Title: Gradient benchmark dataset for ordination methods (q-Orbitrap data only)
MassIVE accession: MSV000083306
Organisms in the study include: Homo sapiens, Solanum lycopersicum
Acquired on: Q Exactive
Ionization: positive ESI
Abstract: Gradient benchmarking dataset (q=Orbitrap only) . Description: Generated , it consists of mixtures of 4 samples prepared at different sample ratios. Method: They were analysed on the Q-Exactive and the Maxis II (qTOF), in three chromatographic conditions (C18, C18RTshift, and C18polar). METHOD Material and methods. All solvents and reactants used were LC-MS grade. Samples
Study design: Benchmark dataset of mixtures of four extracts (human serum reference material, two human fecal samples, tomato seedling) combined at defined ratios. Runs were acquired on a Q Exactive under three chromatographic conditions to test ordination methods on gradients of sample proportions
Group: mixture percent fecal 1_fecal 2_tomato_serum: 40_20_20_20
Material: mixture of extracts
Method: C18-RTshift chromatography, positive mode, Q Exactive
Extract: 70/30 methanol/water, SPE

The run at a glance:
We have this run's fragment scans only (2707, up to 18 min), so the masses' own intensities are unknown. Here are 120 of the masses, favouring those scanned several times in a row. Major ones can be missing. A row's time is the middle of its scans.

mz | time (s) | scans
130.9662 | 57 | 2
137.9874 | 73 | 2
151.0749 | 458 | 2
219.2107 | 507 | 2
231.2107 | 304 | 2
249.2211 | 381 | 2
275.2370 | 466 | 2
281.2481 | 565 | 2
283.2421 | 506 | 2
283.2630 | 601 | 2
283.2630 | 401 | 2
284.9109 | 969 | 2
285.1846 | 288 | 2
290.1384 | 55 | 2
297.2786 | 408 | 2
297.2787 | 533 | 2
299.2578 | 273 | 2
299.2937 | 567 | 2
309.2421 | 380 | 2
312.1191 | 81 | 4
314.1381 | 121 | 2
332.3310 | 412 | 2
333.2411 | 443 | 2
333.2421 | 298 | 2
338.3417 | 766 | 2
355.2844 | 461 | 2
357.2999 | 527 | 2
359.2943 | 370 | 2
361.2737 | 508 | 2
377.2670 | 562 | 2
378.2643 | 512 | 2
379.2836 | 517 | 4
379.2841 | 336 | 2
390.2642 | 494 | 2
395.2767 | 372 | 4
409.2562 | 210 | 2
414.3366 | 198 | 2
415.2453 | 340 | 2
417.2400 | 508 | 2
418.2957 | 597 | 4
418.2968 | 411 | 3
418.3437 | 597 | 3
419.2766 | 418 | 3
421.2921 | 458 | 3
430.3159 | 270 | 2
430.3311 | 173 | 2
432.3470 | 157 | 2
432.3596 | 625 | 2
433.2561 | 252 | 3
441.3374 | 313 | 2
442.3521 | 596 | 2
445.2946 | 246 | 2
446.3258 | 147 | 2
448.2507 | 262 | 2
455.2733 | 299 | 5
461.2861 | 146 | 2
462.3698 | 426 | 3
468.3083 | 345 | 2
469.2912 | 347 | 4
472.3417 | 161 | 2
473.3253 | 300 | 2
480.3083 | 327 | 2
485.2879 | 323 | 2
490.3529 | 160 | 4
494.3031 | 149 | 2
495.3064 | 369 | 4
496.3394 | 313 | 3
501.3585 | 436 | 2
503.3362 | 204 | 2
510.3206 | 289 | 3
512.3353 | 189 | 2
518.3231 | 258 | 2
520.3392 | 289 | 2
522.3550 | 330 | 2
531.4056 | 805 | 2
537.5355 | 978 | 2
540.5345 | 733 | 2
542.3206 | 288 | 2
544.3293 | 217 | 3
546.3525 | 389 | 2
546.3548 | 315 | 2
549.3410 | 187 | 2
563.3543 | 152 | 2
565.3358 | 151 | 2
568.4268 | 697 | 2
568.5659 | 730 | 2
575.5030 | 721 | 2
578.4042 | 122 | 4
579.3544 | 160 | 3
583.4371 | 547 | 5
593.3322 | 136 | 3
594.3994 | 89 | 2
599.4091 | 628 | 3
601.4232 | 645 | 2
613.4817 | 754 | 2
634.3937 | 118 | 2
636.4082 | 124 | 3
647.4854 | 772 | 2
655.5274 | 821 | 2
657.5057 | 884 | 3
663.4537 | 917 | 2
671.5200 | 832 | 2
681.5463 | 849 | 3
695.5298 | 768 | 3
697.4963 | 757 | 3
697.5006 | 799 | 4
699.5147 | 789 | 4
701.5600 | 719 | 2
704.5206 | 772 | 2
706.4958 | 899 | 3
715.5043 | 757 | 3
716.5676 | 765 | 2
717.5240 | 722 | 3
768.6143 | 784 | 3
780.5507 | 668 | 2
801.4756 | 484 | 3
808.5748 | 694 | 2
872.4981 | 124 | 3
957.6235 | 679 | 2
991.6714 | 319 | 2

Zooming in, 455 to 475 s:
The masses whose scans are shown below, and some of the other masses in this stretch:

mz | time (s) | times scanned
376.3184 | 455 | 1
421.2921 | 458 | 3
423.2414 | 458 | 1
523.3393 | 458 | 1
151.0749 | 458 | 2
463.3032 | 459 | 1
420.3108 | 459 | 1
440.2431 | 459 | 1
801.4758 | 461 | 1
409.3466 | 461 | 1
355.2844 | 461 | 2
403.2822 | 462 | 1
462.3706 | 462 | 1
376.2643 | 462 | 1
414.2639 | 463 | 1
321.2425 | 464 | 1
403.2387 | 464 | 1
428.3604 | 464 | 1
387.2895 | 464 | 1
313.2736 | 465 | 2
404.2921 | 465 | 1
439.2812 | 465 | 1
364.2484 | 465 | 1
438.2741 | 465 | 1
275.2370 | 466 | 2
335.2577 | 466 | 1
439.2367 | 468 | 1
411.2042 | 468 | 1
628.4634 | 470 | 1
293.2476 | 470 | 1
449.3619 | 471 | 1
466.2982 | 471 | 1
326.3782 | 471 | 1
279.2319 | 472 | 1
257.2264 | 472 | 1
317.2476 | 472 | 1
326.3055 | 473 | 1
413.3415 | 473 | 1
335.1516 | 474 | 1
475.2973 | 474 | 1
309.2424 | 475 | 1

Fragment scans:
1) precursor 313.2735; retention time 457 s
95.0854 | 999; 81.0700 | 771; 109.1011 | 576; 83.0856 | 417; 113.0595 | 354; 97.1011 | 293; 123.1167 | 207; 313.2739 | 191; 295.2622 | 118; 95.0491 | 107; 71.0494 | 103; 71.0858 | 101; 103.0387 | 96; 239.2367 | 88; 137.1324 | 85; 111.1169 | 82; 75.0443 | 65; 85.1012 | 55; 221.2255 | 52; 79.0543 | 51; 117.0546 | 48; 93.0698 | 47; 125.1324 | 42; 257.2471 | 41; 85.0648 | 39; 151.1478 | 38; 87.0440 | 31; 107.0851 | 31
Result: Composition C19H37O3+; not identified further. Likely class: Fatty Acyls.
Peaks:
313.2739 C19H37O3+ precursor
295.2622 C19H35O2+ (H2O lost)
257.2471 C16H33O2+ (C3H4O lost)
239.2367 C16H31O+ (C3H6O2 lost)
221.2255 C16H29+ (C3H8O3 lost)
137.1324 C10H17+ (C9H20O3 lost)
125.1324 C9H17+ (C10H20O3 lost)
117.0546 C5H9O3+ (C14H28 lost)
113.0595 C6H9O2+
111.1169 C8H15+
109.1011 C8H13+
103.0387 C4H7O3+
97.1011 C7H13+
95.0854 C7H11+
95.0491 C6H7O+
93.0698 C7H9+
85.1012 C6H13+
83.0856 C6H11+
81.0700 C6H9+
79.0543 C6H7+
75.0443 C3H7O2+
71.0858 C5H11+
71.0494 C4H7O+

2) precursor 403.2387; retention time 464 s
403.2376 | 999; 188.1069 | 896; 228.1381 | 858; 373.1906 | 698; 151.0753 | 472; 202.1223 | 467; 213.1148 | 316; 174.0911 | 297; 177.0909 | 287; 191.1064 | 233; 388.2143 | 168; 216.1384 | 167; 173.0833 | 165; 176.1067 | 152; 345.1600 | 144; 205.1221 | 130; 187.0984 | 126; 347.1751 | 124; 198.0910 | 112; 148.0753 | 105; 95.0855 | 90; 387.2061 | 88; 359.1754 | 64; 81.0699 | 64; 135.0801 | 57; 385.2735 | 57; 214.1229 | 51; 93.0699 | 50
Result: The ion at 202.1223 would be the monomer if this is a proton-bound dimer. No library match. Formula candidates: C26H31N2O2+, score 0.27. Losses from the precursor: C4H8 to 347.1751. Fragments with one fitting formula: 151.0753 C9H11O2+, 135.0801 C9H11O+, 95.0855 C7H11+, 93.0699 C7H9+, 81.0699 C6H9+.

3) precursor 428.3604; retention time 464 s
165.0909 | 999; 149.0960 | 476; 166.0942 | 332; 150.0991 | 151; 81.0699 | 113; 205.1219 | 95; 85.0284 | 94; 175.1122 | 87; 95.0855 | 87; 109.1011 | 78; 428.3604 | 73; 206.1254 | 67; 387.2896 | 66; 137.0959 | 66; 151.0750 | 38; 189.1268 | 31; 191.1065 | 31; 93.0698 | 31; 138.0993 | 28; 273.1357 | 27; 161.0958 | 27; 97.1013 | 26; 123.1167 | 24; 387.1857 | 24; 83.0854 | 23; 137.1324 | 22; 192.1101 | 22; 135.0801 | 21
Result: C29H47O2+; most likely C29H46O2 as [M+H]+. No structure assigned. Likely class: Prenol lipids. The selected precursor is its M+1 isotope peak.

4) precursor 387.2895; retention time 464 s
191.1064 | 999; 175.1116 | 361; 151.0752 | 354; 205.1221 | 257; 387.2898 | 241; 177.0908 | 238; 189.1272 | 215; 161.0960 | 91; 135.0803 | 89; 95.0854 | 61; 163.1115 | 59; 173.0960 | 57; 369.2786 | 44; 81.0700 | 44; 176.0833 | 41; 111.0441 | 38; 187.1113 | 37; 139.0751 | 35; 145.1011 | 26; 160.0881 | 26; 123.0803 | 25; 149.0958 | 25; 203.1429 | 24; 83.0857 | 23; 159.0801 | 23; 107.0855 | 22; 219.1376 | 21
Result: Tentative composition C25H39O3+.
Peaks:
387.2898 C25H39O3+ precursor
369.2786 C25H37O2+ (H2O lost)
205.1221 C13H17O2+ (C12H22O lost)
191.1064 C12H15O2+ (C13H24O lost)
189.1272 C13H17O+ (C12H22O2 lost)
177.0908 C11H13O2+
175.1116 C12H15O+
173.0960 C12H13O+
163.1115 C11H15O+
161.0960 C11H13O+
151.0752 C9H11O2+
135.0803 C9H11O+
95.0854 C7H11+
81.0700 C6H9+

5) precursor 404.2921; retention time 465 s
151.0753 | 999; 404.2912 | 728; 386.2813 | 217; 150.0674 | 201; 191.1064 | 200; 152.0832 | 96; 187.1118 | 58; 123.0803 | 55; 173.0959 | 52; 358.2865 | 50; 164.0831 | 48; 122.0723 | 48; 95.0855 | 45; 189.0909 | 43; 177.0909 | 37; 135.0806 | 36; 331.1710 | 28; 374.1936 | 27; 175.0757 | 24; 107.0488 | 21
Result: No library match. Formula candidates: C21H43NO4P+, score 0.57. If right, neutral C21H42NO4P, [M+H]+. If C21H43NO4P+: assigned ions: 386.2813 C21H41NO3P+, 187.1118 C13H15O+, 173.0959 C12H13O+, 123.0803 C8H11O+, 95.0855 C7H11+. Losses from the precursor: H2O to 386.2813.

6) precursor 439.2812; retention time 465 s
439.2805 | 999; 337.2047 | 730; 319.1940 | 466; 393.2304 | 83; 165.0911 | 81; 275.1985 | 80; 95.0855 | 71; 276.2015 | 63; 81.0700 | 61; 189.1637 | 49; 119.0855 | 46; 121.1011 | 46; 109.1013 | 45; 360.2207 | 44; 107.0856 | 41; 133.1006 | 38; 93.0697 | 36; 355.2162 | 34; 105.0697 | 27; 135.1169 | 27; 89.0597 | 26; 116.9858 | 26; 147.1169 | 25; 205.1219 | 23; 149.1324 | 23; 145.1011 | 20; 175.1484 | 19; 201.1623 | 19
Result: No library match. No formula scored well. Fragments with one fitting formula: 165.0911 C10H13O2+, 119.0855 C9H11+, 109.1013 C8H13+, 107.0856 C8H11+, 95.0855 C7H11+, 81.0700 C6H9+.

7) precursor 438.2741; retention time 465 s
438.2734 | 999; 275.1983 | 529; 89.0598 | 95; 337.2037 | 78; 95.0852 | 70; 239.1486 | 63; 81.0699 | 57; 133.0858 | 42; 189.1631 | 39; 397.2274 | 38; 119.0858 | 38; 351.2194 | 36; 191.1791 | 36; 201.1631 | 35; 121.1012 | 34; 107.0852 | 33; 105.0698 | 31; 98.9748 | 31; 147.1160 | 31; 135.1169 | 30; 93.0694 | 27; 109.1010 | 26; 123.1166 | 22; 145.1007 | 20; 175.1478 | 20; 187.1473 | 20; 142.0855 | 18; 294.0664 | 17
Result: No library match. Formula candidates: C26H36N3O3+, score 0.08. Fragments with one fitting formula: 119.0858 C9H11+, 107.0852 C8H11+, 105.0698 C8H9+, 95.0852 C7H11+, 93.0694 C7H9+, 89.0598 C4H9O2+, 81.0699 C6H9+.

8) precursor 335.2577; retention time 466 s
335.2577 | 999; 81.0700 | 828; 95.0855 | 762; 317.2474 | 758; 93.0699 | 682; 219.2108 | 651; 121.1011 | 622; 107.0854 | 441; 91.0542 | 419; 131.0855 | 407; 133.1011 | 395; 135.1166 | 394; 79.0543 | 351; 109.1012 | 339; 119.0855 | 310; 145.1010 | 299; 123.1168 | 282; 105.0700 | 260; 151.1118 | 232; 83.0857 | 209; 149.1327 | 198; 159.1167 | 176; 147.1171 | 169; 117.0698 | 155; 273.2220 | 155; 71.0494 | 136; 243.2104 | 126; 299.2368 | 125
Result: A weak lead: MG 18:3, C21H36O4, [M+H-H2O]+.
Peaks:
335.2577 C21H35O3+ precursor
317.2474 C21H33O2+ (H2O lost)
299.2368 C21H31O+ (2 H2O lost)
243.2104 C18H27+ (C3H8O3 lost)
219.2108 C16H27+ (C5H8O3 lost)
159.1167 C12H15+ (C9H20O3 lost)
151.1118 C10H15O+ (C11H20O2 lost)
149.1327 C11H17+ (C10H18O3 lost)
147.1171 C11H15+ (C10H20O3 lost)
145.1010 C11H13+ (C10H22O3 lost)
131.0855 C10H11+
119.0855 C9H11+
117.0698 C9H9+
109.1012 C8H13+
107.0854 C8H11+
105.0700 C8H9+
95.0855 C7H11+
93.0699 C7H9+
91.0542 C7H7+
83.0857 C6H11+
81.0700 C6H9+
79.0543 C6H7+
71.0494 C4H7O+

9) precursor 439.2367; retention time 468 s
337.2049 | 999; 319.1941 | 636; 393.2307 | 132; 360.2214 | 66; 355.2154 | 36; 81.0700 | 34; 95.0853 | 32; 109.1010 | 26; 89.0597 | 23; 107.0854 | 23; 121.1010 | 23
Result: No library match. Formula candidates: C21H35N4O4S+, score 0.43. Losses from the precursor: CH2O2 to 393.2307.

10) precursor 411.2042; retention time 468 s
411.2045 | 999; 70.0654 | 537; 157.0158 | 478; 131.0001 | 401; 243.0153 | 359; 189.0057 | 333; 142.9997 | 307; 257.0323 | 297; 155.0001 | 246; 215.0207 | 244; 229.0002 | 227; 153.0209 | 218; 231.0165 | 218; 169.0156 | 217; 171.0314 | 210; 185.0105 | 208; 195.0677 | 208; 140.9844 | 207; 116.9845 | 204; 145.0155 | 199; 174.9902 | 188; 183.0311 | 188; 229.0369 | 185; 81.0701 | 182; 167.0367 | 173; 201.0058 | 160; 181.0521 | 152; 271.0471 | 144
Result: Likely metal adduct ion.

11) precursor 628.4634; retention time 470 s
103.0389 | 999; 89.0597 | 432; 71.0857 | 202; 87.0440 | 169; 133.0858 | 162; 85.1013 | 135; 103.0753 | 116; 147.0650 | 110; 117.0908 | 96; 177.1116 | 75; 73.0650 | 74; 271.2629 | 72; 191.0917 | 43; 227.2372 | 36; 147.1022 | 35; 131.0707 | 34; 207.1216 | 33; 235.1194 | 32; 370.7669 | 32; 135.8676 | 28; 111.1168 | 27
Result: [M+NH4]+ of C31H62O11; a weak lead is CCCCCCCCCCCCCOCCOCCOCCOCCOCCOCCOCCOCCOCC(=O)O or something close to it. Likely class: Carboxylic acids and derivatives.
Candidates for C31H62O11 [M+NH4]+, with the chance of each:
CCCCCCCCCCCCCOCCOCCOCCOCCOCCOCCOCCOCCOCC(=O)O, p=49%
not listed, p=51%
Peaks:
271.2629 C17H35O2+
191.0917 C8H15O5+
177.1116 C8H17O4+
147.0650 C6H11O4+
117.0908 C6H13O2+
103.0753 C5H11O2+
103.0389 C4H7O3+
89.0597 C4H9O2+
87.0440 C4H7O2+
85.1013 C6H13+
73.0650 C4H9O+
71.0857 C5H11+

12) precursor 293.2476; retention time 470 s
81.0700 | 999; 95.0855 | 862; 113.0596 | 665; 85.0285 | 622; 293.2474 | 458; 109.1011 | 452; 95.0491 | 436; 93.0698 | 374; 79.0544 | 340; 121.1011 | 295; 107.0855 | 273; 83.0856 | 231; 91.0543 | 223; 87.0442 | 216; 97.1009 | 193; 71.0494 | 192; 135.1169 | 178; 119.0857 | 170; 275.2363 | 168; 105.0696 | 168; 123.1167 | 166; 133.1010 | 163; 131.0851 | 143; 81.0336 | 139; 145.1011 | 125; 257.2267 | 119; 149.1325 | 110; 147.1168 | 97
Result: Composition C19H33O2+; not identified further.
Candidates for C19H32O2 [M+H]+, with the chance of each:
1-hydroxynonadeca-2,5,10-trien-4-one, CCCCCCCCC=CCCCC=CC(=O)C=CCO, p=8%
not listed, p=92%
Peaks:
293.2474 C19H33O2+ precursor
275.2363 C19H31O+ (H2O lost)
257.2267 C19H29+ (2 H2O lost)
149.1325 C11H17+ (C8H16O2 lost)
147.1168 C11H15+ (C8H18O2 lost)
145.1011 C11H13+
131.0851 C10H11+
119.0857 C9H11+ (C10H22O2 lost)
113.0596 C6H9O2+ (C13H24 lost)
109.1011 C8H13+ (C11H20O2 lost)
107.0855 C8H11+ (C11H22O2 lost)
105.0696 C8H9+ (C11H24O2 lost)
97.1009 C7H13+ (C12H20O2 lost)
95.0855 C7H11+ (C12H22O2 lost)
95.0491 C6H7O+ (C13H26O lost)
93.0698 C7H9+
91.0543 C7H7+
87.0442 C4H7O2+
85.0285 C4H5O2+
83.0856 C6H11+
81.0700 C6H9+
81.0336 C5H5O+
79.0544 C6H7+
71.0494 C4H7O+

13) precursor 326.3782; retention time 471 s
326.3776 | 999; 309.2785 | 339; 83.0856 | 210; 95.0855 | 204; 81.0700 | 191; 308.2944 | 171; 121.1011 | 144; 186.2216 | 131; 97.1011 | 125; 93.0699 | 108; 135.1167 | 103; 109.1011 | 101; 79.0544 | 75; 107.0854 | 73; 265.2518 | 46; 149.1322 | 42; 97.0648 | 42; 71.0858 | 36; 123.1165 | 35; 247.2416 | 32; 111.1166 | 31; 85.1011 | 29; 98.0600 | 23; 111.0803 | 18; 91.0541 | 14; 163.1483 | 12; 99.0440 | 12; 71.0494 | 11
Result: Tentative composition C22H48N+. A better scan would help confirm this.

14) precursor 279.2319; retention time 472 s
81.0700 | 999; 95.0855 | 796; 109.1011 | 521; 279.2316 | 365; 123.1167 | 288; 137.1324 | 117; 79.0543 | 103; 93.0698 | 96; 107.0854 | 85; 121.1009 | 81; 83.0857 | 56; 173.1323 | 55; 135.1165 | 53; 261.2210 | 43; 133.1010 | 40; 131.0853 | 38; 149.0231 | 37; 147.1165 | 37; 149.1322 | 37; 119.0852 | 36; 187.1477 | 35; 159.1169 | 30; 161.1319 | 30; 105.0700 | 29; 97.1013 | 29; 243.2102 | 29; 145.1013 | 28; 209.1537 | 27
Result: Lipid FA 18:3 (C18H30O2, [M+H]+), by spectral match. (fatty acid).
Peaks:
279.2316 C18H31O2+ precursor
261.2210 C18H29O+ (H2O lost)
243.2102 C18H27+ (2 H2O lost)
209.1537 C13H21O2+ (C5H10 lost)
161.1319 C12H17+ (C6H14O2 lost)
149.1322 C11H17+ (C7H14O2 lost)
147.1165 C11H15+ (C7H16O2 lost)
145.1013 C11H13+
137.1324 C10H17+ (C8H14O2 lost)
131.0853 C10H11+
119.0852 C9H11+ (C9H20O2 lost)
109.1011 C8H13+ (C10H18O2 lost)
107.0854 C8H11+ (C10H20O2 lost)
105.0700 C8H9+ (C10H22O2 lost)
97.1013 C7H13+ (C11H18O2 lost)
95.0855 C7H11+ (C11H20O2 lost)
93.0698 C7H9+ (C11H22O2 lost)
83.0857 C6H11+ (C12H20O2 lost)
81.0700 C6H9+ (C12H22O2 lost)
79.0543 C6H7+

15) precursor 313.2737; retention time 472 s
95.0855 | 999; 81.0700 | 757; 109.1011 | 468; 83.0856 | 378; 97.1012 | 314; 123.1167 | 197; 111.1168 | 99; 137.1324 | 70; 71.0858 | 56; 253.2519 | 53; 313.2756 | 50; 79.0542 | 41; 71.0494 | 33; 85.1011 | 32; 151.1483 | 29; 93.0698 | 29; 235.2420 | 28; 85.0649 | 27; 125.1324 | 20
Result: Likely the lipid MG 16:0 (C19H38O4, [M+H-H2O]+).
Peaks:
313.2756 C19H37O3+ precursor
253.2519 C17H33O+ (C2H4O2 lost)
137.1324 C10H17+ (C9H20O3 lost)
111.1168 C8H15+
109.1011 C8H13+
97.1012 C7H13+
95.0855 C7H11+
83.0856 C6H11+
81.0700 C6H9+
79.0542 C6H7+
71.0858 C5H11+

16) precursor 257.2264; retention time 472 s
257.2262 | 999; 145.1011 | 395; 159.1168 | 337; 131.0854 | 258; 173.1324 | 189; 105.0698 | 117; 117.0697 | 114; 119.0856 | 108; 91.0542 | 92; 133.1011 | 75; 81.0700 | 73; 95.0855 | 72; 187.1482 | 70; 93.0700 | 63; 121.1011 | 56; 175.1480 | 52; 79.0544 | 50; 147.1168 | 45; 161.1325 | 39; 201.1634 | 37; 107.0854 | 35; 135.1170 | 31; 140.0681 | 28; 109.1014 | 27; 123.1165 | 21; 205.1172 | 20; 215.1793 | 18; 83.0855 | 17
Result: Composition C19H29+; not identified further.
Peaks:
257.2262 C19H29+ precursor
215.1793 C16H23+ (C3H6 lost)
201.1634 C15H21+ (C4H8 lost)
187.1482 C14H19+ (C5H10 lost)
175.1480 C13H19+ (C6H10 lost)
173.1324 C13H17+ (C6H12 lost)
161.1325 C12H17+ (C7H12 lost)
159.1168 C12H15+ (C7H14 lost)
147.1168 C11H15+ (C8H14 lost)
145.1011 C11H13+ (C8H16 lost)
131.0854 C10H11+ (C9H18 lost)
119.0856 C9H11+ (C10H18 lost)
117.0697 C9H9+ (C10H20 lost)
109.1014 C8H13+ (C11H16 lost)
107.0854 C8H11+ (C11H18 lost)
105.0698 C8H9+ (C11H20 lost)
95.0855 C7H11+ (C12H18 lost)
93.0700 C7H9+ (C12H20 lost)
91.0542 C7H7+ (C12H22 lost)
83.0855 C6H11+ (C13H18 lost)
81.0700 C6H9+ (C13H20 lost)
79.0544 C6H7+ (C13H22 lost)

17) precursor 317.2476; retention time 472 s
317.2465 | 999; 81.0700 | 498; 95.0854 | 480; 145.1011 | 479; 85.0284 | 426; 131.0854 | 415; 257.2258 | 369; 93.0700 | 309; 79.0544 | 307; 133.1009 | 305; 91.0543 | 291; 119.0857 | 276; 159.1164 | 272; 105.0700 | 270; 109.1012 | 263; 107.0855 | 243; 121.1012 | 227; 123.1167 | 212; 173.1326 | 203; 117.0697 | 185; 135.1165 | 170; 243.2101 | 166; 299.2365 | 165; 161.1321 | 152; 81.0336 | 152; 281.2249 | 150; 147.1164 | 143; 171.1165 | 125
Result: Composition C21H33O2+; not identified further.
Peaks:
317.2465 C21H33O2+ precursor
299.2365 C21H31O+ (H2O lost)
257.2258 C19H29+ (C2H4O2 lost)
243.2101 C18H27+ (C3H6O2 lost)
173.1326 C13H17+ (C8H16O2 lost)
171.1165 C13H15+ (C8H18O2 lost)
161.1321 C12H17+ (C9H16O2 lost)
159.1164 C12H15+ (C9H18O2 lost)
147.1164 C11H15+ (C10H18O2 lost)
145.1011 C11H13+ (C10H20O2 lost)
131.0854 C10H11+ (C11H22O2 lost)
119.0857 C9H11+ (C12H22O2 lost)
117.0697 C9H9+
109.1012 C8H13+
107.0855 C8H11+
105.0700 C8H9+
95.0854 C7H11+
93.0700 C7H9+
91.0543 C7H7+
85.0284 C4H5O2+
81.0700 C6H9+
81.0336 C5H5O+
79.0544 C6H7+

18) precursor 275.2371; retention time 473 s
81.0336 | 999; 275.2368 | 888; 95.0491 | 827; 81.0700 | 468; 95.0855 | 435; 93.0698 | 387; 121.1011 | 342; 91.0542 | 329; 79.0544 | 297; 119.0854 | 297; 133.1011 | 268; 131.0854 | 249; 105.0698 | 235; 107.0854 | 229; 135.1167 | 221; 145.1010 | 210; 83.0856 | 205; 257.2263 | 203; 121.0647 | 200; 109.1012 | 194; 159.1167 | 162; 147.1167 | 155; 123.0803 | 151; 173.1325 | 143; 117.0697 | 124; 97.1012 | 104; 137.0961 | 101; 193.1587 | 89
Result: Composition C19H31O+; not identified further.
Peaks:
275.2368 C19H31O+ precursor
257.2263 C19H29+ (H2O lost)
193.1587 C13H21O+ (C6H10 lost)
173.1325 C13H17+ (C6H14O lost)
159.1167 C12H15+ (C7H16O lost)
147.1167 C11H15+ (C8H16O lost)
145.1010 C11H13+ (C8H18O lost)
137.0961 C9H13O+ (C10H18 lost)
131.0854 C10H11+ (C9H20O lost)
123.0803 C8H11O+ (C11H20 lost)
121.0647 C8H9O+ (C11H22 lost)
119.0854 C9H11+ (C10H20O lost)
117.0697 C9H9+ (C10H22O lost)
109.1012 C8H13+ (C11H18O lost)
107.0854 C8H11+ (C11H20O lost)
105.0698 C8H9+ (C11H22O lost)
97.1012 C7H13+ (C12H18O lost)
95.0855 C7H11+ (C12H20O lost)
95.0491 C6H7O+ (C13H24 lost)
93.0698 C7H9+ (C12H22O lost)
91.0542 C7H7+ (C12H24O lost)
83.0856 C6H11+ (C13H20O lost)
81.0700 C6H9+ (C13H22O lost)
81.0336 C5H5O+ (C14H26 lost)
79.0544 C6H7+ (C13H24O lost)

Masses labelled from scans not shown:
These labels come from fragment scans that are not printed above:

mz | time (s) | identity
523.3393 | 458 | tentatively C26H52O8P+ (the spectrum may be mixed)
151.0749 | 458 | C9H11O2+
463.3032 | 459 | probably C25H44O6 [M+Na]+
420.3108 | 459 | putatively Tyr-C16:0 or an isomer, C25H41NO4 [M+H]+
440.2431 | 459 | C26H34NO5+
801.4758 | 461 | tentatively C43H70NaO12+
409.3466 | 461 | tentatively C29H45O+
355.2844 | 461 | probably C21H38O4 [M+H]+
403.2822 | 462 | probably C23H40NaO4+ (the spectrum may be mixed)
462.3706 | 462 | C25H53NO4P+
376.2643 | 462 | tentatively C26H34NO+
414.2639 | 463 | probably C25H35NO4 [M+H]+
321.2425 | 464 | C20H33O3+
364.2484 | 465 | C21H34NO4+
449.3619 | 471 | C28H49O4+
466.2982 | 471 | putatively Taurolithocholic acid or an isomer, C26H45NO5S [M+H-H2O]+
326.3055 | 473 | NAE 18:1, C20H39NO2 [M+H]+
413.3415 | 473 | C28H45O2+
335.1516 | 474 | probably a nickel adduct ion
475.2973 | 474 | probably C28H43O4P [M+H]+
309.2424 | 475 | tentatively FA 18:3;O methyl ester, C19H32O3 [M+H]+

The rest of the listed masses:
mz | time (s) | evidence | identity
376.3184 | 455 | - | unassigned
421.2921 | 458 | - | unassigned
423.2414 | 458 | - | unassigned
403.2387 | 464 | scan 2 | unassigned
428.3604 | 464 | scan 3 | perhaps an isotope peak of C29H47O2+
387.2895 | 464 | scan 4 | tentatively C25H39O3+
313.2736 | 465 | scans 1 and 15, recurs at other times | likely MG 16:0, C19H38O4 [M+H-H2O]+ (perhaps background, or a peak's tail)
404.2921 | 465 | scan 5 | unassigned
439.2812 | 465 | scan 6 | unassigned
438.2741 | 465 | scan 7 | unassigned
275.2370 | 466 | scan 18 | C19H31O+
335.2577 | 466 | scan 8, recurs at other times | tentatively MG 18:3, C21H36O4 [M+H-H2O]+ (perhaps background, or a peak's tail)
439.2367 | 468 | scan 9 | unassigned
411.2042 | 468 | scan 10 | probably a metal adduct ion
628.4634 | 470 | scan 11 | tentatively CCCCCCCCCCCCCOCCOCCOCCOCCOCCOCCOCCOCCOCC(=O)O or an isomer, C31H62O11 [M+NH4]+, usually a lab contaminant
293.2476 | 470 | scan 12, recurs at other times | C19H33O2+ (perhaps background, or a peak's tail)
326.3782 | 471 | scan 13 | tentatively C22H48N+
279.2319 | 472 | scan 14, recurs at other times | putatively FA 18:3, C18H30O2 [M+H]+ (perhaps background, or a peak's tail)
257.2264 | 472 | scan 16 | C19H29+
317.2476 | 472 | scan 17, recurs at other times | C21H33O2+ (perhaps background, or a peak's tail)